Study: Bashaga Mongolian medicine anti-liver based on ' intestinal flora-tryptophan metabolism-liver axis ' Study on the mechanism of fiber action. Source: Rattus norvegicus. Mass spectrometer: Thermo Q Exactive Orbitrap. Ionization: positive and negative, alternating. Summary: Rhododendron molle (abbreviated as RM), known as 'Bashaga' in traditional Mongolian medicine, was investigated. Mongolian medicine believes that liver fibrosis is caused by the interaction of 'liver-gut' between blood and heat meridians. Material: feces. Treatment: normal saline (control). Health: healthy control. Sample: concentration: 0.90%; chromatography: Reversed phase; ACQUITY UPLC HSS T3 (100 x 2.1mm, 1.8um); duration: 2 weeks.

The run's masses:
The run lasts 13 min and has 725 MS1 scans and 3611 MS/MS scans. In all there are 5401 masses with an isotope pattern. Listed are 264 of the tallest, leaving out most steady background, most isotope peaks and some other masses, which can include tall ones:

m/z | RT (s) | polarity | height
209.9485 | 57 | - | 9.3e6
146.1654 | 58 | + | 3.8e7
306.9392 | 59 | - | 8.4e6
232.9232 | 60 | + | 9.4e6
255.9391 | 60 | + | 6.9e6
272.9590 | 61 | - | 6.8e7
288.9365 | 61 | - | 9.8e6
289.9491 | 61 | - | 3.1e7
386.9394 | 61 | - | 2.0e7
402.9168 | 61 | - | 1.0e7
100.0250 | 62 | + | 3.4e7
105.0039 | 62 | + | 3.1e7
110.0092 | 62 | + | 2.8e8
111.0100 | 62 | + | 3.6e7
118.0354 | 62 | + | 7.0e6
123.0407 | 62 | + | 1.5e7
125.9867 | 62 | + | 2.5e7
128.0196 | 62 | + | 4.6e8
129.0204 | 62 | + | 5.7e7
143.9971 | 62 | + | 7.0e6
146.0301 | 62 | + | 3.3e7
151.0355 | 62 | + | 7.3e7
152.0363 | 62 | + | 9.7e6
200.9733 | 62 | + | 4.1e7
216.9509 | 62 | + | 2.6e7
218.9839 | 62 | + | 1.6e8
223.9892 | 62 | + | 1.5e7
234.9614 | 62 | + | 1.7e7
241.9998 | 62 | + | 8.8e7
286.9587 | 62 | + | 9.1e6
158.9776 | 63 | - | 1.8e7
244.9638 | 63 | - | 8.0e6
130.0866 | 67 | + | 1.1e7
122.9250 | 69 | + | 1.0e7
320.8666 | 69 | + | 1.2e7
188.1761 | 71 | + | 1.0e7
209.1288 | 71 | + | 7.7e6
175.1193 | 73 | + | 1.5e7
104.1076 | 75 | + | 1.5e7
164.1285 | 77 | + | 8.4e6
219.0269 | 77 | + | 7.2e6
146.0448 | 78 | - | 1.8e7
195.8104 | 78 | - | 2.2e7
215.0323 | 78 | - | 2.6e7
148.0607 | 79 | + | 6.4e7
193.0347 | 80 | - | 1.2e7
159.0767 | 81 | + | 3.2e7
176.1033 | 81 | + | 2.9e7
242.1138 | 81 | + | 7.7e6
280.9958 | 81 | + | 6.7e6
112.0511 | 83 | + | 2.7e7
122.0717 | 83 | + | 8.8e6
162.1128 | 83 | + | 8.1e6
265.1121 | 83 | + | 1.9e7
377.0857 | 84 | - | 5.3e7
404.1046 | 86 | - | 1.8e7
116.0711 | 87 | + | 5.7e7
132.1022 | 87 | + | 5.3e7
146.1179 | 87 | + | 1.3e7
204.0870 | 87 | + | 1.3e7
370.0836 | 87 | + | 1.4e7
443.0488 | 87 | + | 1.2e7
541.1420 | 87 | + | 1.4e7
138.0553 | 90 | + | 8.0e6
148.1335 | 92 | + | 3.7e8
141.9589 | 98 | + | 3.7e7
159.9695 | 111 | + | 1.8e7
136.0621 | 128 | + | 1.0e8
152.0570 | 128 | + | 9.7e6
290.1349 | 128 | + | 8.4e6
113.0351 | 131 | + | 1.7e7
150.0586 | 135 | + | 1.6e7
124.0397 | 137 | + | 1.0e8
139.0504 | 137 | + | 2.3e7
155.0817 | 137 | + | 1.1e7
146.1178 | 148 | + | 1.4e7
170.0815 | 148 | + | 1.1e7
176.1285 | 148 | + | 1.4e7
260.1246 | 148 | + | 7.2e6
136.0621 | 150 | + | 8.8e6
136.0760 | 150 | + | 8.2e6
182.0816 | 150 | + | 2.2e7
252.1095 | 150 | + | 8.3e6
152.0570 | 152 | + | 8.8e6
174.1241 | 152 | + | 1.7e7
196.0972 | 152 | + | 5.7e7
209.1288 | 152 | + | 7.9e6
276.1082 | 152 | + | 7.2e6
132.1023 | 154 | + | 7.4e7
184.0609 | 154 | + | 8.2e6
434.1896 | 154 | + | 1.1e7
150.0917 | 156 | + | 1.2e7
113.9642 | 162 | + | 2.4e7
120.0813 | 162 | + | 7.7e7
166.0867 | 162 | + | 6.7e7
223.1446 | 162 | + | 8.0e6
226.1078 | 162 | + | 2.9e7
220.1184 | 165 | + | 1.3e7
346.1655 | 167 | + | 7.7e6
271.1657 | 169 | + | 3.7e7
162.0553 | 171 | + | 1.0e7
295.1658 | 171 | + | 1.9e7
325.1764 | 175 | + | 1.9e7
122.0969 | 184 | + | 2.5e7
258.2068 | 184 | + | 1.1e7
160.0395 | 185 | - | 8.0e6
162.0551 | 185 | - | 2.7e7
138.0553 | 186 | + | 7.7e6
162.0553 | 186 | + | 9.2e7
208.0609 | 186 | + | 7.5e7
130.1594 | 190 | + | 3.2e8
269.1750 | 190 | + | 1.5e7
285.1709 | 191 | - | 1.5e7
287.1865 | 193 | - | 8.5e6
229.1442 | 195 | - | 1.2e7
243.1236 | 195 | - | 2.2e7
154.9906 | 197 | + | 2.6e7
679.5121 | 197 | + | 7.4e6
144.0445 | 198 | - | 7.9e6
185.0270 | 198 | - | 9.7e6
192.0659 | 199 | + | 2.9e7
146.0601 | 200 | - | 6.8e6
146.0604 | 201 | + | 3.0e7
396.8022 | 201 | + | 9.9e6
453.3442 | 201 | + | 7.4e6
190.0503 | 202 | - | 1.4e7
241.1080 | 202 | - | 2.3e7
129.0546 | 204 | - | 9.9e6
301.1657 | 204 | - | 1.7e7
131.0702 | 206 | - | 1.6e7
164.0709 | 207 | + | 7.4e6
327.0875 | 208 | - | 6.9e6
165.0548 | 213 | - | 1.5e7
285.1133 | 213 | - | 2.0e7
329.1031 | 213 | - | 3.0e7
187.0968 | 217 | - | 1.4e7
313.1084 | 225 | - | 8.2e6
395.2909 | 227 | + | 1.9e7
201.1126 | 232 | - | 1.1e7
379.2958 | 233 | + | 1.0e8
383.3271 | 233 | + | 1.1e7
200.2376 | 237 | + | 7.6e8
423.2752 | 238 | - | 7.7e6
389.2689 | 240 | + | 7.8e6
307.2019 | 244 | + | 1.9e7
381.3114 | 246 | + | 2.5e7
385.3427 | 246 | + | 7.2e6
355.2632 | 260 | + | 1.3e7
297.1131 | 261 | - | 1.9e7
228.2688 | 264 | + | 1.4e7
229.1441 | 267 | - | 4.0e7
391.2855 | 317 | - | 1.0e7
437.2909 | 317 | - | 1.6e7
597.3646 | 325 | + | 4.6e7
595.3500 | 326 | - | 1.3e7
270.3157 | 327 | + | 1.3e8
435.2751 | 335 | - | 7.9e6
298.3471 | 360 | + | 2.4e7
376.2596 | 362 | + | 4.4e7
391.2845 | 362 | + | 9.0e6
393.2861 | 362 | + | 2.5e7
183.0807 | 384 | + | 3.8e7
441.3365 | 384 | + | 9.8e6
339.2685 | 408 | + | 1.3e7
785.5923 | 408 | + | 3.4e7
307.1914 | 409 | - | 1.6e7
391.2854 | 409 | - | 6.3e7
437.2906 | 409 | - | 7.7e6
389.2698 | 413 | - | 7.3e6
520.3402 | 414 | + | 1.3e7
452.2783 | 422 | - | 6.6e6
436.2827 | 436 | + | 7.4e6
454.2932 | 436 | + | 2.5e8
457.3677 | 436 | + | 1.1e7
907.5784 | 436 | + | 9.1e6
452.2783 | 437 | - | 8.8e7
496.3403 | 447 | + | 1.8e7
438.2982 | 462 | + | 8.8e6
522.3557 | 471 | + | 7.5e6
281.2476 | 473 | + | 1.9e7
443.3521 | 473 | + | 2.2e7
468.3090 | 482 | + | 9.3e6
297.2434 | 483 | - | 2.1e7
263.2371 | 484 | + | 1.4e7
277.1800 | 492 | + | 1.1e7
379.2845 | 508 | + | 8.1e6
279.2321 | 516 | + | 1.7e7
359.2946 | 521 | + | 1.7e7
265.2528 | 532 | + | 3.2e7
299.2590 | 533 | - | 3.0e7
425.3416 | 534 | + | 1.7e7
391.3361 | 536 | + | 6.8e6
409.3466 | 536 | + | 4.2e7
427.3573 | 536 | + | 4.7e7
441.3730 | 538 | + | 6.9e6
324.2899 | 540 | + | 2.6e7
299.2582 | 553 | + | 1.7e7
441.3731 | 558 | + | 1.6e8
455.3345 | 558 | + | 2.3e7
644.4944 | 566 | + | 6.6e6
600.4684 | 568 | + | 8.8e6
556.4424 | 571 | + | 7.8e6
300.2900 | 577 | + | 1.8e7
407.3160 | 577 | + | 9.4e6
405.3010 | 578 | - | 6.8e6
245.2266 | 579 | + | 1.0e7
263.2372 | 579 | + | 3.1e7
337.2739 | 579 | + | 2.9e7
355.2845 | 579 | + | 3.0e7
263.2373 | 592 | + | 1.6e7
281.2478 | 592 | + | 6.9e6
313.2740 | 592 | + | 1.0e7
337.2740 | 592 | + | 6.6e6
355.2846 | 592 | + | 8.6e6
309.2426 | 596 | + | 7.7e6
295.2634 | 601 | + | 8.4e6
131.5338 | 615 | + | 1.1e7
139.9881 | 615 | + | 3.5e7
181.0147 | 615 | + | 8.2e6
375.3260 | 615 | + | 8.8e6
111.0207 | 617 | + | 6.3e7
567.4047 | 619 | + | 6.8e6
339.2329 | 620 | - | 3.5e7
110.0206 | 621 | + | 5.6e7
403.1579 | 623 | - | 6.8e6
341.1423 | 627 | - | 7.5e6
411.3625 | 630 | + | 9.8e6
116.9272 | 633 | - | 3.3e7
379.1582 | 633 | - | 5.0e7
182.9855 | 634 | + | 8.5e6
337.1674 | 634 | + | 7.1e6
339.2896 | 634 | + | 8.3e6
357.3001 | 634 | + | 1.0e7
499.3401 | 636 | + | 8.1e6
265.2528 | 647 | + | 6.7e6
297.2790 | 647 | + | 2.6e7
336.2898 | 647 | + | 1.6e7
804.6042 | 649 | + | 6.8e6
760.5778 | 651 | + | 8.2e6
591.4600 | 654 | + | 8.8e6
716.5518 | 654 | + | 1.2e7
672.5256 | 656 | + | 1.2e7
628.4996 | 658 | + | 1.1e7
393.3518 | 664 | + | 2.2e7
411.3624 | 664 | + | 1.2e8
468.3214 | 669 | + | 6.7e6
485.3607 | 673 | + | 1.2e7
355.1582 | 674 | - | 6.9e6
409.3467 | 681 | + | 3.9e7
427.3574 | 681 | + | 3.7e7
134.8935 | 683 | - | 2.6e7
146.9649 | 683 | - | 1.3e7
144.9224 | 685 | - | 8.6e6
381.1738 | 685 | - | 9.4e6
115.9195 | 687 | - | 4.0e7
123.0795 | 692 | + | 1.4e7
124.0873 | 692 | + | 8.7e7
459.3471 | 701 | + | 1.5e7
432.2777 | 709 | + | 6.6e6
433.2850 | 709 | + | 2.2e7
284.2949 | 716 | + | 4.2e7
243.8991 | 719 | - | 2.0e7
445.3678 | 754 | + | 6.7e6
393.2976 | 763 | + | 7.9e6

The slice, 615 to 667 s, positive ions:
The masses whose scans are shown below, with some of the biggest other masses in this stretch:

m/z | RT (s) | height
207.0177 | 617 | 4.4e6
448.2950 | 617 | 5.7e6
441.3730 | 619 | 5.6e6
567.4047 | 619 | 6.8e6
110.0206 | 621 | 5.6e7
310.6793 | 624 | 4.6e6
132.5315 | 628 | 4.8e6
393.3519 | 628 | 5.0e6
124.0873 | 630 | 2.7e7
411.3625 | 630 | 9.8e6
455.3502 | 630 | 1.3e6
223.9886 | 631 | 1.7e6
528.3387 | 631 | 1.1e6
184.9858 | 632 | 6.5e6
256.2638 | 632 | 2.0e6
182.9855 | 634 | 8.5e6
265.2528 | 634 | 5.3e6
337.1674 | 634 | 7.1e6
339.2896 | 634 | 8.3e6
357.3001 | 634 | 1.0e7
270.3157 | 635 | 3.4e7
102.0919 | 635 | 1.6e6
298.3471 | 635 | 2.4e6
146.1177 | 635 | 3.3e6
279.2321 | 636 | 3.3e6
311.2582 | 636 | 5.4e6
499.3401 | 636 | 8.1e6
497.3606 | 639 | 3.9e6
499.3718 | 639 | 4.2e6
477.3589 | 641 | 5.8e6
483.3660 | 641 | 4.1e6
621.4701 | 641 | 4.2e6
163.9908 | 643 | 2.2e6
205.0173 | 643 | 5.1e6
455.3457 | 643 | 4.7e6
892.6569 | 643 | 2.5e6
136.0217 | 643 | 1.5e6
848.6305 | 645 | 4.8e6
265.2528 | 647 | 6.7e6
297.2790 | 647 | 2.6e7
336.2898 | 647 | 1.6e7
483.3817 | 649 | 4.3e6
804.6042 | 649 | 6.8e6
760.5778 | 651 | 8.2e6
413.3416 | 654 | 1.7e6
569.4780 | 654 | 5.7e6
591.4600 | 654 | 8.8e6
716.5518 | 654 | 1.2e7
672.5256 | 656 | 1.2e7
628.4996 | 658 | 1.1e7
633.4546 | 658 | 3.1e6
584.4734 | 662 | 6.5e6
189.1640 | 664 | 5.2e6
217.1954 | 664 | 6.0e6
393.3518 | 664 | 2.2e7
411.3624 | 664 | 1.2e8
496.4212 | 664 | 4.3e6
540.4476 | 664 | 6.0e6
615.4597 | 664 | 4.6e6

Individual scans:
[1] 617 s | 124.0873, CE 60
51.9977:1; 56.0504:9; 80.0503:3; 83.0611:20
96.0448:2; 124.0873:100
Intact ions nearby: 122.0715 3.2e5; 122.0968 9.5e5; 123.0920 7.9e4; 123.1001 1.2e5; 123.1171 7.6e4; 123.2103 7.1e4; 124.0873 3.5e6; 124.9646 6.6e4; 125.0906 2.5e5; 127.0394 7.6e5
Ion formula C6H10N3+; adduct and structure open.
Peak assignments:
- 56.0504: C3H6N+
- 80.0503: C5H6N+
- 83.0611: C4H7N2+
- 124.0873: C6H10N3+ precursor

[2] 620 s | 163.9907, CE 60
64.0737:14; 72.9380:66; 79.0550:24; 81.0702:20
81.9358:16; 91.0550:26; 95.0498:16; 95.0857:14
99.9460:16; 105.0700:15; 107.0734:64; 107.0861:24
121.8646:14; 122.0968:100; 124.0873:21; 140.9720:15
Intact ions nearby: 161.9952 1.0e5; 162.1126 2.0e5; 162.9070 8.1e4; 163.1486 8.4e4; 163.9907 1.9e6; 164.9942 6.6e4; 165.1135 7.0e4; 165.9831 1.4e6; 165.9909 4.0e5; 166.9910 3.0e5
Formula: undetermined. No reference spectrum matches.

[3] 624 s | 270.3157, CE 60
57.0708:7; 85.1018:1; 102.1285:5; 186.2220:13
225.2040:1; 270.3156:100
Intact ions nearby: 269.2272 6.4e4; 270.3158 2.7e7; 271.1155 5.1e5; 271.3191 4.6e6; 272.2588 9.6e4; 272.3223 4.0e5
Ion formula C18H40N+; adduct and structure open. Likely class: Organonitrogen compounds.
Peak assignments:
- 57.0708: C4H9+
- 85.1018: C6H13+
- 102.1285: C6H16N+
- 186.2220: C12H28N+
- 270.3156: C18H40N+ precursor

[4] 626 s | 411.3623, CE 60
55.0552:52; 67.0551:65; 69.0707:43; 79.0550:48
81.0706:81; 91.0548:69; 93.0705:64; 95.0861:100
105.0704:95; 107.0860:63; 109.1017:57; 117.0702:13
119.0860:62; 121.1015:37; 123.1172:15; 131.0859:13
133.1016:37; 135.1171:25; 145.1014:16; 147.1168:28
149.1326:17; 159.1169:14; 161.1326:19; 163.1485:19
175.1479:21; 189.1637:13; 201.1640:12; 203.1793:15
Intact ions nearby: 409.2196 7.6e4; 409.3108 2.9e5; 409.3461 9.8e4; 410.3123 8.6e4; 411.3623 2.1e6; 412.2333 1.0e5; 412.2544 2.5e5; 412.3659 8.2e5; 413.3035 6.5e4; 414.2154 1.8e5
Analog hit: Protopanaxadiol | CC(C)=CCCC(C)(O)C1CCC2(C)C1C(O)CC1C3(C)CCC(O)C(C)(C)C3CCC12C | [M+H-2H2O]+ | delta -14.0157 | -CH2. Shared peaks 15, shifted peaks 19. Ion formula C29H47O+. The link is tentative.
Peak assignments:
- 55.0552: C4H7+
- 67.0551: C5H7+
- 69.0707: C5H9+
- 79.0550: C6H7+
- 81.0706: C6H9+
- 91.0548: C7H7+
- 93.0705: C7H9+
- 95.0861: C7H11+
- 105.0704: C8H9+
- 107.0860: C8H11+
- 109.1017: C8H13+
- 117.0702: C9H9+
- 119.0860: C9H11+
- 121.1015: C9H13+
- 123.1172: C9H15+
- 131.0859: C10H11+
- 133.1016: C10H13+
- 135.1171: C10H15+
- 145.1014: C11H13+
- 147.1168: C11H15+
- 149.1326: C11H17+
- 159.1169: C12H15+
- 161.1326: C12H17+
- 163.1485: C12H19+
- 201.1640: C15H21+

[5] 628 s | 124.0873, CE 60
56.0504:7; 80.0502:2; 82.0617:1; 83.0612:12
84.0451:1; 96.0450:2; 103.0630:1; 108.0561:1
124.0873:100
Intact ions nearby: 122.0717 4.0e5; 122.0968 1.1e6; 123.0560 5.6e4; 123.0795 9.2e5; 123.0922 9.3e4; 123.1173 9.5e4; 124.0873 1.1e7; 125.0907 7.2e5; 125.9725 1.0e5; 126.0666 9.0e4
Ion formula C6H10N3+; adduct and structure open.
Peak assignments:
- 56.0504: C3H6N+
- 80.0502: C5H6N+
- 83.0612: C4H7N2+
- 108.0561: C5H6N3+
- 124.0873: C6H10N3+ precursor

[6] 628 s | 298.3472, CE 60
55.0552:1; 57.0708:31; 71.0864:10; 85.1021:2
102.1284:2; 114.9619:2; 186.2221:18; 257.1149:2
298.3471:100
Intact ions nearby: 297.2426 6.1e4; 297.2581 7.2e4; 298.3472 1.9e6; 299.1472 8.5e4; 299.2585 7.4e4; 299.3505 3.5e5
Ion formula C20H44N+; adduct and structure open. Likely class: Organonitrogen compounds.
Peak assignments:
- 55.0552: C4H7+
- 57.0708: C4H9+
- 71.0864: C5H11+
- 85.1021: C6H13+
- 102.1284: C6H16N+
- 186.2221: C12H28N+
- 298.3471: C20H44N+ precursor

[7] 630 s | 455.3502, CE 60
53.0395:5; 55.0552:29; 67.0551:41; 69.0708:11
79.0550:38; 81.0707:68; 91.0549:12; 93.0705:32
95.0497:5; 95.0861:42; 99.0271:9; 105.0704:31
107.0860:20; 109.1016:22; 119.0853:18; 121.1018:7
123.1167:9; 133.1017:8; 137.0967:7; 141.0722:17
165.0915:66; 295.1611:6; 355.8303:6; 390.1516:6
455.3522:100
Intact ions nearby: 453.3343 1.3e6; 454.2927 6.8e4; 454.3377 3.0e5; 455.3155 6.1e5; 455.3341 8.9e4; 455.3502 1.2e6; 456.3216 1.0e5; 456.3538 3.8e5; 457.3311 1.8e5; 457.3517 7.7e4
Formula only (level 4): ion C30H47O3+; adduct uncertain.
Peak assignments:
- 53.0395: C4H5+
- 55.0552: C4H7+
- 67.0551: C5H7+
- 69.0708: C5H9+
- 79.0550: C6H7+
- 81.0707: C6H9+
- 91.0549: C7H7+
- 93.0705: C7H9+
- 95.0497: C6H7O+
- 95.0861: C7H11+
- 105.0704: C8H9+
- 107.0860: C8H11+
- 109.1016: C8H13+
- 119.0853: C9H11+
- 121.1018: C9H13+
- 123.1167: C9H15+
- 133.1017: C10H13+
- 137.0967: C9H13O+
- 165.0915: C10H13O2+
- 455.3522: C30H47O3+ precursor

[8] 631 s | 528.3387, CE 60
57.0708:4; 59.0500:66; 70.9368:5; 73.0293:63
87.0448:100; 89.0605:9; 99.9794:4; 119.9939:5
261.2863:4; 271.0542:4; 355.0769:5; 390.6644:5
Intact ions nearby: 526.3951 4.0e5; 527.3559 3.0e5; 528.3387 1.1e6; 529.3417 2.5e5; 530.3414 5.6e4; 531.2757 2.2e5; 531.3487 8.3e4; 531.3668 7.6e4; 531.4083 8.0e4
Likely formula C24H46O11 ([M+NH4]+, ion C24H50NO11+).
Peak assignments:
- 57.0708: C4H9+
- 59.0500: C3H7O+
- 73.0293: C3H5O2+
- 87.0448: C4H7O2+
- 89.0605: C4H9O2+

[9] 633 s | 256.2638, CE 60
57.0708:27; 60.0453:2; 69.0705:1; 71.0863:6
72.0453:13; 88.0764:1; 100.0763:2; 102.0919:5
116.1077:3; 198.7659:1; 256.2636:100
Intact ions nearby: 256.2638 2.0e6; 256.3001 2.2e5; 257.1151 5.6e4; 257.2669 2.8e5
Likely formula C16H33NO ([M+H]+, ion C16H34NO+). Likely class: Fatty Acyls.
Peak assignments:
- 57.0708: C4H9+
- 60.0453: C2H6NO+
- 69.0705: C5H9+
- 71.0863: C5H11+
- 72.0453: C3H6NO+
- 88.0764: C4H10NO+
- 100.0763: C5H10NO+
- 102.0919: C5H12NO+
- 116.1077: C6H14NO+
- 256.2636: C16H34NO+ precursor

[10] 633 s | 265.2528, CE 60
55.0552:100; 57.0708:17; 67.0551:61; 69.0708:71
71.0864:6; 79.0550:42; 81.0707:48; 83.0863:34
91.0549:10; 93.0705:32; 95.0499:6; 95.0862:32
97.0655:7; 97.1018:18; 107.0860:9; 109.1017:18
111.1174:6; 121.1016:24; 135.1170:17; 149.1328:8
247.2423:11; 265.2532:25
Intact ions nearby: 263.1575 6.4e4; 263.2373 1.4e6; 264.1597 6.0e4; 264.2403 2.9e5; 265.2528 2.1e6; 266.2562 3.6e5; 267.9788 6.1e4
Ion formula C18H33O+; adduct and structure open.
Peak assignments:
- 55.0552: C4H7+
- 57.0708: C4H9+
- 67.0551: C5H7+
- 69.0708: C5H9+
- 71.0864: C5H11+
- 79.0550: C6H7+
- 81.0707: C6H9+
- 83.0863: C6H11+
- 91.0549: C7H7+
- 93.0705: C7H9+
- 95.0499: C6H7O+
- 95.0862: C7H11+
- 97.0655: C6H9O+
- 97.1018: C7H13+
- 107.0860: C8H11+
- 109.1017: C8H13+
- 111.1174: C8H15+
- 121.1016: C9H13+
- 135.1170: C10H15+
- 149.1328: C11H17+
- 265.2532: C18H33O+ precursor

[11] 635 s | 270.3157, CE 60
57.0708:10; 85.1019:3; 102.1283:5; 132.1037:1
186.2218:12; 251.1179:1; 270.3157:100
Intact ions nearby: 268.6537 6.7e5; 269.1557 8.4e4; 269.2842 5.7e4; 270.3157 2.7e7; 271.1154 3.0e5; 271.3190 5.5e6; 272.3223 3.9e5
Ion formula C18H40N+; adduct and structure open. Likely class: Organonitrogen compounds.
Peak assignments:
- 57.0708: C4H9+
- 85.1019: C6H13+
- 102.1283: C6H16N+
- 186.2218: C12H28N+
- 270.3157: C18H40N+ precursor

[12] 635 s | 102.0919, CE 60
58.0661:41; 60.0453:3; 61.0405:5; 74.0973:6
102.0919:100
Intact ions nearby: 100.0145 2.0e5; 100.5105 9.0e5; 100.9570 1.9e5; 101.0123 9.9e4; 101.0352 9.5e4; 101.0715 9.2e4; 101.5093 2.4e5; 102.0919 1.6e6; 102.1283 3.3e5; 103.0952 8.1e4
Ion formula C5H12NO+; adduct and structure open.
Peak assignments:
- 58.0661: C3H8N+
- 60.0453: C2H6NO+
- 74.0973: C4H12N+
- 102.0919: C5H12NO+ precursor

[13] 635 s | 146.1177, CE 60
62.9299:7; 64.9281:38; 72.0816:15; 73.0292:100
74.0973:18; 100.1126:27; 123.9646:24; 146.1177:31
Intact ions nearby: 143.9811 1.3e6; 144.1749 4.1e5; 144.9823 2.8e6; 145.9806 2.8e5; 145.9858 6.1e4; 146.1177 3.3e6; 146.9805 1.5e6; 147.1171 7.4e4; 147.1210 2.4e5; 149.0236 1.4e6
Ion formula C7H16NO2+; adduct and structure open.
Peak assignments:
- 72.0816: C4H10N+
- 73.0292: C3H5O2+
- 74.0973: C4H12N+
- 100.1126: C6H14N+
- 146.1177: C7H16NO2+ precursor

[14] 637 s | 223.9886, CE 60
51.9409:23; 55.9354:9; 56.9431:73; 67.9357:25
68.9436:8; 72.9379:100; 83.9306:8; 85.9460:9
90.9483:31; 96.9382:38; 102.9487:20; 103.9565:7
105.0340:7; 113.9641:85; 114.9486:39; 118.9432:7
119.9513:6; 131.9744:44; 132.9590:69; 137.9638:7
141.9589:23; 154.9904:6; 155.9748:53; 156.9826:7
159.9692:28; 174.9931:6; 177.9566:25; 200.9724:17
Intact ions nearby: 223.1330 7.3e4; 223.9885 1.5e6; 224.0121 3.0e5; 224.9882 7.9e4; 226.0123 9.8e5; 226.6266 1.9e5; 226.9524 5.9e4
Likely inorganic or metal-containing ion.

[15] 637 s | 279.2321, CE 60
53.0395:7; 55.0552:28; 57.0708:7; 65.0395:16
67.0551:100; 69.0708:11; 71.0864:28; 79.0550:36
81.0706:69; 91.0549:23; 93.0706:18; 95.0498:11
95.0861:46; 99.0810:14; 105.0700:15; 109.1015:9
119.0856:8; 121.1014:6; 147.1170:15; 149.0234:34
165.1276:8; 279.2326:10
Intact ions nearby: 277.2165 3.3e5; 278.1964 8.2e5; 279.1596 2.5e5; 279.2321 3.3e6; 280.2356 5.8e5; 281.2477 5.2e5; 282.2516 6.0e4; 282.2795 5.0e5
Ion formula C18H31O2+; adduct and structure open. Likely class: Fatty Acyls.
Peak assignments:
- 53.0395: C4H5+
- 55.0552: C4H7+
- 57.0708: C4H9+
- 65.0395: C5H5+
- 67.0551: C5H7+
- 69.0708: C5H9+
- 71.0864: C5H11+
- 79.0550: C6H7+
- 81.0706: C6H9+
- 91.0549: C7H7+
- 93.0706: C7H9+
- 95.0498: C6H7O+
- 95.0861: C7H11+
- 99.0810: C6H11O+
- 105.0700: C8H9+
- 109.1015: C8H13+
- 119.0856: C9H11+
- 121.1014: C9H13+
- 147.1170: C11H15+
- 165.1276: C11H17O+
- 279.2326: C18H31O2+ precursor

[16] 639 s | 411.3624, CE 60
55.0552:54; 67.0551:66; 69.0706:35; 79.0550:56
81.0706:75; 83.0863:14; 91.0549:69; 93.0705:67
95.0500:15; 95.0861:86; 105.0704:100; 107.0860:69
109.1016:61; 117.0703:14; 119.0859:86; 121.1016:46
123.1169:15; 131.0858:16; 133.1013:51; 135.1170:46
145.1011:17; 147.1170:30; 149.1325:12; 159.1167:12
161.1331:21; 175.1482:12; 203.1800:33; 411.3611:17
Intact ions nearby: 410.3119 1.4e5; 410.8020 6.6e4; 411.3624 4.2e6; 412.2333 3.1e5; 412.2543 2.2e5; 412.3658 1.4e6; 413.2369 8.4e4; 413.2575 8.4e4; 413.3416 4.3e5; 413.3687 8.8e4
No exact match. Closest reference: Protopanaxadiol, CC(C)=CCCC(C)(O)C1CCC2(C)C1C(O)CC1C3(C)CCC(O)C(C)(C)C3CCC12C ([M+H-2H2O]+ 425.3778), shifted by -14.0157 (-CH2). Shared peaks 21, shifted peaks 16. That gives C29H47O+.
Peak assignments:
- 55.0552: C4H7+
- 67.0551: C5H7+
- 69.0706: C5H9+
- 79.0550: C6H7+
- 81.0706: C6H9+
- 83.0863: C6H11+
- 91.0549: C7H7+
- 93.0705: C7H9+
- 95.0500: C6H7O+
- 95.0861: C7H11+
- 105.0704: C8H9+
- 107.0860: C8H11+
- 109.1016: C8H13+
- 117.0703: C9H9+
- 119.0859: C9H11+
- 121.1016: C9H13+
- 123.1169: C9H15+
- 131.0858: C10H11+
- 133.1013: C10H13+
- 135.1170: C10H15+
- 145.1011: C11H13+
- 147.1170: C11H15+
- 149.1325: C11H17+
- 159.1167: C12H15+
- 161.1331: C12H17+
- 175.1482: C13H19+
- 203.1800: C15H23+
- 411.3611: C29H47O+ precursor

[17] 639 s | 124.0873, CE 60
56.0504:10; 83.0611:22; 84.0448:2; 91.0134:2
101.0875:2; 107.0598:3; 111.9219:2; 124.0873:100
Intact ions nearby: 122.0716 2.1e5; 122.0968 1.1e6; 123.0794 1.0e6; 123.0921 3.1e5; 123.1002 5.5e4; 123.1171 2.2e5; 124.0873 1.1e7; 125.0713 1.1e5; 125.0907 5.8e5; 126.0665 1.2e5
Ion formula C6H10N3+; adduct and structure open.
Peak assignments:
- 56.0504: C3H6N+
- 83.0611: C4H7N2+
- 124.0873: C6H10N3+ precursor

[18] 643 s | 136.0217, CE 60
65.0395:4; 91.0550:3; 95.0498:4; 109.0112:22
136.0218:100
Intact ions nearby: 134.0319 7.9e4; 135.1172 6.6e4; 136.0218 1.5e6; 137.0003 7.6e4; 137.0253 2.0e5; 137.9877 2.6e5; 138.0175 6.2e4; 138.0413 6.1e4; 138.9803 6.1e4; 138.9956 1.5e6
Ion formula C7H6NS+; adduct and structure open. Likely class: Benzothiazoles.
Peak assignments:
- 65.0395: C5H5+
- 109.0112: C6H5S+
- 136.0218: C7H6NS+ precursor

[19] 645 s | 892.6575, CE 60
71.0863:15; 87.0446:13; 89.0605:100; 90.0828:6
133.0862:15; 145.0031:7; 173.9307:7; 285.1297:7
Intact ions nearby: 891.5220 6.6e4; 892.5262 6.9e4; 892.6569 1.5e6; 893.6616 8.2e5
Likely formula C44H90O16 ([M+NH4]+, ion C44H94NO16+). Likely class: Organooxygen compounds.
Candidates for C44H90O16 [M+NH4]+, with the chance of each:
- CCCCCCCCCCCCCCOCCOCCOCCOCCOCCOCCOCCOCCOCCOCCOCCOCCOCCOCCOCCO: 48%
- other: 52%
Peak assignments:
- 71.0863: C5H11+
- 87.0446: C4H7O2+
- 89.0605: C4H9O2+
- 133.0862: C6H13O3+
- 285.1297: C21H17O+

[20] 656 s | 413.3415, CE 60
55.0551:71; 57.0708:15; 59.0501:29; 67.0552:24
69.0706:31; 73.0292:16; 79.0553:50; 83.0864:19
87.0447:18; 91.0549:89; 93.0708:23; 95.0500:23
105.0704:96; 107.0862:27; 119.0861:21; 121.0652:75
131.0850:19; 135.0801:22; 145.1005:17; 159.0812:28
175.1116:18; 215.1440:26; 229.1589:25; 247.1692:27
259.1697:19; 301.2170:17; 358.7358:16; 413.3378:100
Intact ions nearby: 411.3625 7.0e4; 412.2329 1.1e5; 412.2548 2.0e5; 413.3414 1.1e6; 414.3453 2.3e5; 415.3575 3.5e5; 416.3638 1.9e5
Candidate ion formulas, none certain: C28H45O2+ 0.83. Under C28H45O2+: fragments: 301.2170 C20H29O2+, 259.1697 C17H23O2+, 215.1440 C15H19O+, 159.0812 C11H11O+, 121.0652 C8H9O+, 119.0861 C9H11+, 107.0862 C8H11+, 105.0704 C8H9+, 95.0500 C6H7O+, 93.0708 C7H9+, 91.0549 C7H7+, 87.0447 C4H7O2+, 83.0864 C6H11+, 79.0553 C6H7+, 73.0292 C3H5O2+, 69.0706 C5H9+, 67.0552 C5H7+, 59.0501 C3H7O+, 57.0708 C4H9+, 55.0551 C4H7+. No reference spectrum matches.

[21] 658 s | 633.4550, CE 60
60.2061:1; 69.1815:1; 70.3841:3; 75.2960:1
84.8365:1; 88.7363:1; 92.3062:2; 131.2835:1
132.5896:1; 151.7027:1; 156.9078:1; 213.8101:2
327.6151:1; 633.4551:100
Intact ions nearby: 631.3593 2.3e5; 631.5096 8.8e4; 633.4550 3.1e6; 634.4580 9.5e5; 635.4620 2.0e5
Ion formula C32H66NaO10+; adduct and structure open. This ion alone may not settle the call.

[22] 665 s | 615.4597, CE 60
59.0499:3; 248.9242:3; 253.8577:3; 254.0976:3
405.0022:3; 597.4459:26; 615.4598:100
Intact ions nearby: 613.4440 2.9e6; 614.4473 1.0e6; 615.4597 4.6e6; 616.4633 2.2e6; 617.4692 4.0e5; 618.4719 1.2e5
Ion formula C36H64NaO6+; adduct and structure open. This scan alone may not settle the call.

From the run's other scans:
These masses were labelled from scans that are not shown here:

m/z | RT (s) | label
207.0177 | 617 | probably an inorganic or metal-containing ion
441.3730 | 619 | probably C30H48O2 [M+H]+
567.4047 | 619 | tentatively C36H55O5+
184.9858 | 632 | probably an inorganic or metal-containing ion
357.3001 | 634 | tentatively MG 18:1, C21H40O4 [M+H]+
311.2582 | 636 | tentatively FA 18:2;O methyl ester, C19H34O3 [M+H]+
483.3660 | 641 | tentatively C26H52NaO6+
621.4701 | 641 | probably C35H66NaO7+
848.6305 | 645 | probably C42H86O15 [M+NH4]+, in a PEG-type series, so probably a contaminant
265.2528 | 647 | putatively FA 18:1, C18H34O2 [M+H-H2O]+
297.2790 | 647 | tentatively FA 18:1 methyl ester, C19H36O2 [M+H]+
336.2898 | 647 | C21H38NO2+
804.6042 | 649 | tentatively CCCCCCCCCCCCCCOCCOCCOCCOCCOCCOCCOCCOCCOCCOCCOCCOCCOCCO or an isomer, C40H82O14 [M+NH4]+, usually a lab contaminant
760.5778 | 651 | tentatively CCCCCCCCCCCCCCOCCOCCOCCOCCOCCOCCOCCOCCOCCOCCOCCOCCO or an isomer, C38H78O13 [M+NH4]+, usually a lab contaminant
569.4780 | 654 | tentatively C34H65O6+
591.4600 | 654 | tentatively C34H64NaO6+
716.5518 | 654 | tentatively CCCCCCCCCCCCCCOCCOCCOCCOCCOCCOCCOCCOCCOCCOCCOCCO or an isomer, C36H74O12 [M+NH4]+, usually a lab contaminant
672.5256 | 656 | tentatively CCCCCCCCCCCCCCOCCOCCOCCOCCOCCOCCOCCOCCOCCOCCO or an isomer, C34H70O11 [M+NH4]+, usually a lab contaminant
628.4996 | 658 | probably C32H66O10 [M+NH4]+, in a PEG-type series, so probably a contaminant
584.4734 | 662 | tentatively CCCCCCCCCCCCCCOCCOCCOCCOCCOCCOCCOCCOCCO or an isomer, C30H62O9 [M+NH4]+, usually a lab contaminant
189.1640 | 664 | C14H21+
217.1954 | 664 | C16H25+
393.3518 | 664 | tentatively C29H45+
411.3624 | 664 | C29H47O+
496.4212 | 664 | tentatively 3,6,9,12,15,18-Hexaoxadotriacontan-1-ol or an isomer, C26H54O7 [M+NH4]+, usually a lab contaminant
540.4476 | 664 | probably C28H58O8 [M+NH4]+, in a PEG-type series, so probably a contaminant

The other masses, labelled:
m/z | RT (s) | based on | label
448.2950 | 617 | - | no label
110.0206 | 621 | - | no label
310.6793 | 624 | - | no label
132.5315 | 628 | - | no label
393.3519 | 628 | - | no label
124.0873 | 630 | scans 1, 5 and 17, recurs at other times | C6H10N3+ (perhaps background, or a peak's tail)
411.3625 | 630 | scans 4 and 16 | C29H47O+
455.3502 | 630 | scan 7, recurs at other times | C30H47O3+ (perhaps background, or a peak's tail)
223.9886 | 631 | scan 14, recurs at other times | probably an inorganic or metal-containing ion (perhaps background, or a peak's tail)
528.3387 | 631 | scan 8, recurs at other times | probably C24H46O11 [M+NH4]+ (perhaps background, or a peak's tail)
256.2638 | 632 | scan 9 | probably C16H33NO [M+H]+
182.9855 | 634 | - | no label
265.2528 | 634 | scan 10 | C18H33O+
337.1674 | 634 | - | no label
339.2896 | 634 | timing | probably [M+H-H2O]+ of the molecule that gives 357.3001 (tentatively MG 18:1)
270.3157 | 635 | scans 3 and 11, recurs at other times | C18H40N+ (perhaps background, or a peak's tail)
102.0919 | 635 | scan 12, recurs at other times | C5H12NO+ (perhaps background, or a peak's tail)
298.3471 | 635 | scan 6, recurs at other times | C20H44N+ (perhaps background, or a peak's tail)
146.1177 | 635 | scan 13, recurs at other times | C7H16NO2+ (perhaps background, or a peak's tail)
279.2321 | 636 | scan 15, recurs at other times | C18H31O2+ (perhaps background, or a peak's tail)
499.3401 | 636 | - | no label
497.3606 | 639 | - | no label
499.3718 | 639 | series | likely an ethoxylated polymer, one of a series 44.026 Da apart in neutral mass
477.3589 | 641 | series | likely an ethoxylated polymer, one of a series 44.026 Da apart in neutral mass
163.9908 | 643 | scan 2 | no label
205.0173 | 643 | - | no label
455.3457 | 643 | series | likely an ethoxylated polymer, one of a series 44.026 Da apart in neutral mass
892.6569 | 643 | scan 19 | probably C44H90O16 [M+NH4]+, in a PEG-type series, so probably a contaminant
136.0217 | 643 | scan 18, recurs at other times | C7H6NS+ (perhaps background, or a peak's tail)
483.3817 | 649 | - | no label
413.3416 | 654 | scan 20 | no label
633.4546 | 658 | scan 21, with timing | probably [M+Na]+ of the molecule that gives 628.4996 (C32H66O10), in a PEG-type series, so probably a contaminant
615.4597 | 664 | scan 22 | probably C36H64NaO6+

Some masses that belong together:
- At 634 s, 2 masses probably come from one molecule, tentatively MG 18:1 (C21H40O4): 357.3001 [M+H]+ and 339.2896 [M+H-H2O]+.
- At 658 s, 2 masses probably come from one molecule, C32H66O10, in a PEG-type series, so probably a contaminant: 628.4996 [M+NH4]+ and 633.4546 [M+Na]+.